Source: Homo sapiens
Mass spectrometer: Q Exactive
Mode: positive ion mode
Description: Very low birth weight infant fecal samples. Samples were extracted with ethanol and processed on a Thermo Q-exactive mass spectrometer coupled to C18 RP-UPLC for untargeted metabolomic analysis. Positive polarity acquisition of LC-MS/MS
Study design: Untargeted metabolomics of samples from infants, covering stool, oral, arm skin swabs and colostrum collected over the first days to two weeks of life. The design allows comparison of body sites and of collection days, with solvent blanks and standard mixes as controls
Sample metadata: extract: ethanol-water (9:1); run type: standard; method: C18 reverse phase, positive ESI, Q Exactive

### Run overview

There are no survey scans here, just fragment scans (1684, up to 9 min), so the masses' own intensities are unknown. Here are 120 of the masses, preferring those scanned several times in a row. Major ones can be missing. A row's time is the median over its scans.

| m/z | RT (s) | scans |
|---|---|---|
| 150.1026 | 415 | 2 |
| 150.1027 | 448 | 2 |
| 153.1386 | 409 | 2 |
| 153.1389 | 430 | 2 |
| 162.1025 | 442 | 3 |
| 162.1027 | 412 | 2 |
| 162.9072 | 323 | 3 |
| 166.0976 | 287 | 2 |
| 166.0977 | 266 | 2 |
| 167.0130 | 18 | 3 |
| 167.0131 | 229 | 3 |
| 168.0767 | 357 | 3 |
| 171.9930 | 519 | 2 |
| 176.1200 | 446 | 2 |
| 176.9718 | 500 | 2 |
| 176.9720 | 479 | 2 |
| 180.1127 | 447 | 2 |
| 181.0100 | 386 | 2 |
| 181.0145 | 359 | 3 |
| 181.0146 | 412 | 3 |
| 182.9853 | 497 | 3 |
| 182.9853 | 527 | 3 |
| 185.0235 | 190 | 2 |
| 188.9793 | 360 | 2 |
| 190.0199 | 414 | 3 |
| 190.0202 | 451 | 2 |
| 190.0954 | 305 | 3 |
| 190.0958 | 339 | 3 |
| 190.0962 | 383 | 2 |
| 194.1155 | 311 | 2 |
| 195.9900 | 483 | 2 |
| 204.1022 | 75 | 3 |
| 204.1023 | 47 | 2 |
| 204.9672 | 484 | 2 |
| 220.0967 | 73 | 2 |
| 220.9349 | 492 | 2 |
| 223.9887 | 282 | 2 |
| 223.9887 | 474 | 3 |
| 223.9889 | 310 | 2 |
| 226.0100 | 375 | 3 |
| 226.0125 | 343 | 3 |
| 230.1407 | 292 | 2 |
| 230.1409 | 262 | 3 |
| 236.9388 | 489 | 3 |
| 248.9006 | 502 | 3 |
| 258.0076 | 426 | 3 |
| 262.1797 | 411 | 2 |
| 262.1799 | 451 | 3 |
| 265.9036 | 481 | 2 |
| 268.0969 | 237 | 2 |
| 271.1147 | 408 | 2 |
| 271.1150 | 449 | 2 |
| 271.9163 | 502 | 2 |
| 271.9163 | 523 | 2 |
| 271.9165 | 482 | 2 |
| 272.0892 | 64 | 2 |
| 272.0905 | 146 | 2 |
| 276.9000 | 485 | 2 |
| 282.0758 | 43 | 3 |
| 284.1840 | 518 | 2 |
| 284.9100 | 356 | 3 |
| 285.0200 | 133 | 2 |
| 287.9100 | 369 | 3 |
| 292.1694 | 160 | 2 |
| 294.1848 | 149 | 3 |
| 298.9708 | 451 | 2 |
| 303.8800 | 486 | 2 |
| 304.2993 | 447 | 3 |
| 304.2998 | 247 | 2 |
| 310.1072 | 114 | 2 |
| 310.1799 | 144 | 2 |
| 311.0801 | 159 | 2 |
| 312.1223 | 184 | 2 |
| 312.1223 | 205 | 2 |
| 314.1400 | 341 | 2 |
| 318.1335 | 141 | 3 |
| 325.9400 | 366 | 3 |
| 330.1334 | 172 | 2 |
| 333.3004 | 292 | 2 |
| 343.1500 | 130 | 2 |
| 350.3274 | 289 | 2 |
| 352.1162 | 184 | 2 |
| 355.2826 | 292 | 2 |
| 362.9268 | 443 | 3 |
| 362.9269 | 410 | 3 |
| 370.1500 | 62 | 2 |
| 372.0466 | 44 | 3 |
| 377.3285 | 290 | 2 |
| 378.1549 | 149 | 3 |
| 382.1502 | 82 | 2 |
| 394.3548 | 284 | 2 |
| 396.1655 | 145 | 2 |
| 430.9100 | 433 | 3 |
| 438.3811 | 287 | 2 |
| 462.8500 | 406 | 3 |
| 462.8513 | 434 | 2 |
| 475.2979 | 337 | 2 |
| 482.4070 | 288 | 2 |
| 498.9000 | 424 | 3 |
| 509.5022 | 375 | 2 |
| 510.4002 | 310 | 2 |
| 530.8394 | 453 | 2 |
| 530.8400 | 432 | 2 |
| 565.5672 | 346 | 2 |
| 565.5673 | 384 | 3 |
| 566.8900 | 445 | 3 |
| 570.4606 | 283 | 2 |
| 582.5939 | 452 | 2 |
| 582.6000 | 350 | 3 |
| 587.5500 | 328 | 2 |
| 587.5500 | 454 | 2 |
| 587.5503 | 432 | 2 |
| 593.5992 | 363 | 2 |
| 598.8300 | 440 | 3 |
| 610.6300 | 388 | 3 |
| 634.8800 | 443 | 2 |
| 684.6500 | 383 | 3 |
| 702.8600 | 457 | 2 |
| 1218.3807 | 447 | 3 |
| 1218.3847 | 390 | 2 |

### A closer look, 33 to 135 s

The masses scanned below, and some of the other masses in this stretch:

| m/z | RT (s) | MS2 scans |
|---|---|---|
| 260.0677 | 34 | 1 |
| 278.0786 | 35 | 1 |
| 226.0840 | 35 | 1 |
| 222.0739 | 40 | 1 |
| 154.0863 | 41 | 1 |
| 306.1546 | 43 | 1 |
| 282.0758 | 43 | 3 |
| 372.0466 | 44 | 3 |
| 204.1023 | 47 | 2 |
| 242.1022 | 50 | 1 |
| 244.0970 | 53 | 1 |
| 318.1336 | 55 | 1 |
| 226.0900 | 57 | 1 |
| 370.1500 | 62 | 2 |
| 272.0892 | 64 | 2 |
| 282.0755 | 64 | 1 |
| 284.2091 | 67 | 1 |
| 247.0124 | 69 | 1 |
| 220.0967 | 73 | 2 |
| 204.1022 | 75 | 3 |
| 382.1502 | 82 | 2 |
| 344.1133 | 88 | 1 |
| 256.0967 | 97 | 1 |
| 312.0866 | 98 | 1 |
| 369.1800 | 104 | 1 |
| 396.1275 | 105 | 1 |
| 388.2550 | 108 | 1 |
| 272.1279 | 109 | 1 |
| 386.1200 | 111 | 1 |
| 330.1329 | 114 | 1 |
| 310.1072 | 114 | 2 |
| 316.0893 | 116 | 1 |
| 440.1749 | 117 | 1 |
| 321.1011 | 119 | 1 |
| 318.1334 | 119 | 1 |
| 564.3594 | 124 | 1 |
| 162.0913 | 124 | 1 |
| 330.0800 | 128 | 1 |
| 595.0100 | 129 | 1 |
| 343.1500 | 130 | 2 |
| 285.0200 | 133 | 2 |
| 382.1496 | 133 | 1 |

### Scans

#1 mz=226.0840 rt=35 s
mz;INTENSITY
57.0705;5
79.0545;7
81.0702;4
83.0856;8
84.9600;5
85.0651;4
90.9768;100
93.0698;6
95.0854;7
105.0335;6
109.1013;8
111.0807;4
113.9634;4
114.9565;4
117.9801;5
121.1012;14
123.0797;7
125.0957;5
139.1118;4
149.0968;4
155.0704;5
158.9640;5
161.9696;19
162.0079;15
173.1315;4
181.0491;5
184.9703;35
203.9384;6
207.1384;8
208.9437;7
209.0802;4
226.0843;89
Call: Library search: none. Formula: undetermined. Low-mass fragments fit 95.0854 C7H11+, 93.0698 C7H9+, 83.0856 C6H11+, 79.0545 C6H7+.

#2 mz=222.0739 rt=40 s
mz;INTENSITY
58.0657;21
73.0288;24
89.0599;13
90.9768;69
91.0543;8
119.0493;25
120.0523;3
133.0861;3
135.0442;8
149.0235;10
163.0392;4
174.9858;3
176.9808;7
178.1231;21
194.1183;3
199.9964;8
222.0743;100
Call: Best ion formula, uncertain: C9H13NNaO4+. This scan alone may not settle the call. (p = 0.70).
Assigned peaks:
  58.0657 = C3H8N+
  73.0288 = C3H5O2+
  89.0599 = C4H9O2+
  91.0543 = C7H7+
  119.0493 = C8H7O+
  135.0442 = C8H7O2+
  149.0235 = C8H5O3+
  163.0392 = C9H7O3+
  222.0743 = C9H13NNaO4+ (precursor)

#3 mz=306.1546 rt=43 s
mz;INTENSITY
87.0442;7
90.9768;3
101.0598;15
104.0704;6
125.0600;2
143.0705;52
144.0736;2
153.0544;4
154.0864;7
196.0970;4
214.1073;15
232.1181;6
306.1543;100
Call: Level 4: C13H23NO7 | [M+H]+.
Assigned peaks:
  87.0442 = C4H7O2+
  101.0598 = C5H9O2+
  104.0704 = C4H10NO2+
  125.0600 = C7H9O2+
  143.0705 = C7H11O3+
  153.0544 = C8H9O3+
  154.0864 = C8H12NO2+
  196.0970 = C10H14NO3+
  214.1073 = C10H16NO4+ (C3H8O3 lost)
  232.1181 = C10H18NO5+ (C3H6O2 lost)
  306.1543 = C13H24NO7+ (precursor)

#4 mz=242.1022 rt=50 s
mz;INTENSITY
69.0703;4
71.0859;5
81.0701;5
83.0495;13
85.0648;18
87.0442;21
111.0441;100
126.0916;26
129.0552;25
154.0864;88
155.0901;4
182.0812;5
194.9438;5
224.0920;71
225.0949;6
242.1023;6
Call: Likely formula C11H15NO5 ([M+H]+, ion C11H16NO5+). (p = 0.90).
Assigned peaks:
  69.0703 = C5H9+
  71.0859 = C5H11+
  81.0701 = C6H9+
  83.0495 = C5H7O+
  85.0648 = C5H9O+
  87.0442 = C4H7O2+
  111.0441 = C6H7O2+
  126.0916 = C7H12NO+
  129.0552 = C6H9O3+
  154.0864 = C8H12NO2+ (C3H4O3 lost)
  182.0812 = C9H12NO3+ (C2H4O2 lost)
  224.0920 = C11H14NO4+ (H2O lost)
  242.1023 = C11H16NO5+ (precursor)

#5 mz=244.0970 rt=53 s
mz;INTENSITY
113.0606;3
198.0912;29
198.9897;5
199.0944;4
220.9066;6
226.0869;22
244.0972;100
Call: Likely formula C14H13NO3 ([M+H]+, ion C14H14NO3+). (p = 0.80).
Assigned peaks:
  113.0606 = C6H9O2+
  198.0912 = C13H12NO+ (CH2O2 lost)
  226.0869 = C14H12NO2+ (H2O lost)
  244.0972 = C14H14NO3+ (precursor)

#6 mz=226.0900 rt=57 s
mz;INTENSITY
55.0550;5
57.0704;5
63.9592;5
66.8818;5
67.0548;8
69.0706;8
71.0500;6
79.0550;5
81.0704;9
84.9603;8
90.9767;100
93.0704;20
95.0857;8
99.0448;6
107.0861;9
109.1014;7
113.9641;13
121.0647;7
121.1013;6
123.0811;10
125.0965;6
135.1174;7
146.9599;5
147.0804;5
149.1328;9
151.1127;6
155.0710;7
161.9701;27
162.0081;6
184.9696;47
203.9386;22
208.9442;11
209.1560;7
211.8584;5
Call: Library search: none. Formula: undetermined. Low-mass fragments fit 151.1127 C10H15O+, 135.1174 C10H15+, 125.0965 C8H13O+, 123.0811 C8H11O+, 121.1013 C9H13+, 109.1014 C8H13+, 107.0861 C8H11+, 99.0448 C5H7O2+, 95.0857 C7H11+, 93.0704 C7H9+, 81.0704 C6H9+, 79.0550 C6H7+, 71.0500 C4H7O+, 69.0706 C5H9+, 67.0548 C5H7+.

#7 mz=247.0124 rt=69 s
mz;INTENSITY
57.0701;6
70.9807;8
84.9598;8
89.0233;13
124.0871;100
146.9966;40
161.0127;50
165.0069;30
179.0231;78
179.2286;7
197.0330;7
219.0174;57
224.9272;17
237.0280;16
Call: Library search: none. Formula: undetermined. Losses from the precursor: CO to 219.0174, C3H2O3 to 161.0127. Low-mass fragments fit 89.0233 C3H5O3+.

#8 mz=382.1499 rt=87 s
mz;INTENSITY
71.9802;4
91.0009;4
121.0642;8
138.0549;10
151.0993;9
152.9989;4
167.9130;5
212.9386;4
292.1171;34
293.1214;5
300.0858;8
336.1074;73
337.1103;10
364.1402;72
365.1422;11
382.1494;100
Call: Likely formula C18H23NO8 ([M+H]+, ion C18H24NO8+). (p = 0.84).
Assigned peaks:
  121.0642 = C8H9O+
  138.0549 = C7H8NO2+
  151.0993 = C9H13NO+•
  292.1171 = C15H18NO5+ (C3H6O3 lost)
  300.0858 = C16H14NO5+
  336.1074 = C16H18NO7+ (C2H6O lost)
  364.1402 = C18H22NO7+ (H2O lost)
  382.1494 = C18H24NO8+ (precursor)

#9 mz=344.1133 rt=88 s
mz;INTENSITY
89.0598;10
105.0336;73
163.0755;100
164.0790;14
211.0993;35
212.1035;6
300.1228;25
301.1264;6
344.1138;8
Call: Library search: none. Formula: undetermined. Losses from the precursor: CO2 to 300.1228. Low-mass fragments fit 89.0598 C4H9O2+.

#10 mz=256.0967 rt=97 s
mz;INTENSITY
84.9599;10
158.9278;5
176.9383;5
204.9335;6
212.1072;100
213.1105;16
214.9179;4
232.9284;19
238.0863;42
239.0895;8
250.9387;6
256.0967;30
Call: Likely formula C15H13NO3 ([M+H]+, ion C15H14NO3+). (p = 0.97).
Assigned peaks:
  212.1072 = C14H14NO+ (CO2 lost)
  238.0863 = C15H12NO2+ (H2O lost)
  256.0967 = C15H14NO3+ (precursor)

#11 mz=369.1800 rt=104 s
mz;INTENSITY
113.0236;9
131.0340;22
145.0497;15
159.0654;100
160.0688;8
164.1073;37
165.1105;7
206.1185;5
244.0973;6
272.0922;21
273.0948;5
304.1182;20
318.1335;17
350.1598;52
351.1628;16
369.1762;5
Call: Best ion formula, uncertain: C21H25N2O4+. (p = 0.60).
Assigned peaks:
  113.0236 = C5H5O3+
  131.0340 = C5H7O4+
  145.0497 = C6H9O4+
  159.0654 = C7H11O4+
  164.1073 = C10H14NO+
  206.1185 = C12H16NO2+
  244.0973 = C14H14NO3+
  272.0922 = C15H14NO4+ (C6H11N lost)

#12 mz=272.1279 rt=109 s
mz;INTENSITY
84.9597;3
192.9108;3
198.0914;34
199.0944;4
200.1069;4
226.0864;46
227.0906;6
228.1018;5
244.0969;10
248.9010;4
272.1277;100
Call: The ion is C16H18NO3+. (p = 1.00).
Assigned peaks:
  198.0914 = C13H12NO+ (C3H6O2 lost)
  200.1069 = C13H14NO+ (C3H4O2 lost)
  226.0864 = C14H12NO2+ (C2H6O lost)
  228.1018 = C14H14NO2+ (C2H4O lost)
  244.0969 = C14H14NO3+ (C2H4 lost)
  272.1277 = C16H18NO3+ (precursor)

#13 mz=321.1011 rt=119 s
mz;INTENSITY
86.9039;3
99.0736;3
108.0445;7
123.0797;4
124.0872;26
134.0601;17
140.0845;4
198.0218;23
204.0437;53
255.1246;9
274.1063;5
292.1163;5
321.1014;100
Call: C14H16N4O3S, [M+H]+: N4-Acetylsulfamethazine or an isomer (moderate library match). CC(O)=Nc1ccc(S(=O)(=O)Nc2nc(C)cc(C)n2)cc1.
Assigned peaks:
  123.0797 = C8H11O+
  124.0872 = C6H10N3+
  134.0601 = C8H8NO+
  198.0218 = C8H8NO3S+
  204.0437 = C6H10N3O3S+
  255.1246 = C14H15N4O+ (H2O2S lost)
  321.1014 = C14H17N4O3S+ (precursor)

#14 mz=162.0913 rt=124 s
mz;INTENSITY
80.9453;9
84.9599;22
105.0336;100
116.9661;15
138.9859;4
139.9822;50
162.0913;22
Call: The ion is C10H12NO+. (p = 0.93).
Assigned peaks:
  105.0336 = C7H5O+ (C3H7N lost)
  162.0913 = C10H12NO+ (precursor)

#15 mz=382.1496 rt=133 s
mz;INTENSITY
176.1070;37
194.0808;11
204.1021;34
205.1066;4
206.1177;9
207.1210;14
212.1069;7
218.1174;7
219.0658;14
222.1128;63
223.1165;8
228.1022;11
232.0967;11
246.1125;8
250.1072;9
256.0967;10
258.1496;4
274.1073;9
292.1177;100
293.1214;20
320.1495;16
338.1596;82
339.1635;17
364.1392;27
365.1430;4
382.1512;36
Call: The ion is C18H24NO8+. (p = 0.92).
Assigned peaks:
  176.1070 = C11H14NO+
  194.0808 = C10H12NO3+
  204.1021 = C12H14NO2+
  206.1177 = C12H16NO2+
  212.1069 = C14H14NO+
  218.1174 = C13H16NO2+
  219.0658 = C12H11O4+
  222.1128 = C12H16NO3+
  228.1022 = C14H14NO2+
  232.0967 = C13H14NO3+
  246.1125 = C14H16NO3+
  250.1072 = C13H16NO4+
  256.0967 = C15H14NO3+
  258.1496 = C16H20NO2+
  274.1073 = C15H16NO4+
  292.1177 = C15H18NO5+ (C3H6O3 lost)
  320.1495 = C17H22NO5+ (CH2O3 lost)
  338.1596 = C17H24NO6+ (CO2 lost)
  364.1392 = C18H22NO7+ (H2O lost)
  382.1512 = C18H24NO8+ (precursor)

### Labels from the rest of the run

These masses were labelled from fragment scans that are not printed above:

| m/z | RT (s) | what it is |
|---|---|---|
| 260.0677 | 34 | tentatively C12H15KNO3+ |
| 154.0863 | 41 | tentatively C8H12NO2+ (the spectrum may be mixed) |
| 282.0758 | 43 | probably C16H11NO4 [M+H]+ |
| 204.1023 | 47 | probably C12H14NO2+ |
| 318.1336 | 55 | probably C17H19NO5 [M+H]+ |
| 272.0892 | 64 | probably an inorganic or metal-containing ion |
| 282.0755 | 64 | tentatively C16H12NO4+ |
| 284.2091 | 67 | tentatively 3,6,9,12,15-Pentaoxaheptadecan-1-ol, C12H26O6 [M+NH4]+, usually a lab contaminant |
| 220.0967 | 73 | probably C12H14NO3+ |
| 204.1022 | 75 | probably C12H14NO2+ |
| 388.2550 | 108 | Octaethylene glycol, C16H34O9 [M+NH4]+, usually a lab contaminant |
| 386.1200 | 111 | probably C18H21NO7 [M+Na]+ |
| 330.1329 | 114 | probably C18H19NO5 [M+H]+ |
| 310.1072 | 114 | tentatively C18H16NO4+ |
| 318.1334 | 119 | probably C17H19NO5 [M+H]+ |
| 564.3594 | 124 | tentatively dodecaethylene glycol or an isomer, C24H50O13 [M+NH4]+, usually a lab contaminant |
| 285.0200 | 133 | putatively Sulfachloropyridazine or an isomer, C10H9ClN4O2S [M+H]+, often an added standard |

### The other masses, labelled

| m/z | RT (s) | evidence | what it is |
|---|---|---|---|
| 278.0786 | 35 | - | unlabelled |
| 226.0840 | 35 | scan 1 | unlabelled |
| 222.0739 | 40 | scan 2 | tentatively C9H13NNaO4+ |
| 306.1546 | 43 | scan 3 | probably C13H23NO7 [M+H]+ |
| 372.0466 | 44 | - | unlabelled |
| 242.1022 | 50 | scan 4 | probably C11H15NO5 [M+H]+ |
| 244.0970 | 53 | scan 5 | probably C14H13NO3 [M+H]+ |
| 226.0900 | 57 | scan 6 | unlabelled |
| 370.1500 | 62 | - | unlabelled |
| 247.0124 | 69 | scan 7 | unlabelled |
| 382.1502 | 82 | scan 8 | probably C18H23NO8 [M+H]+ |
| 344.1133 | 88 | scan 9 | unlabelled |
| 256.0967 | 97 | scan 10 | probably C15H13NO3 [M+H]+ |
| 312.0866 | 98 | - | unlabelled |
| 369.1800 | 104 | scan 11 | tentatively C21H25N2O4+ |
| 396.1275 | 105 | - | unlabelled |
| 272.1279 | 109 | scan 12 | C16H18NO3+ |
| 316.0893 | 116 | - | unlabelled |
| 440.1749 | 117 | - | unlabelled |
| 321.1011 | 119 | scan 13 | tentatively N4-Acetylsulfamethazine or an isomer, C14H16N4O3S [M+H]+ |
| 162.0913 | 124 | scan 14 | C10H12NO+ |
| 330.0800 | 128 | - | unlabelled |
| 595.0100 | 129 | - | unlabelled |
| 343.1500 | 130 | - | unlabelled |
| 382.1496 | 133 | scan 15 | C18H24NO8+ |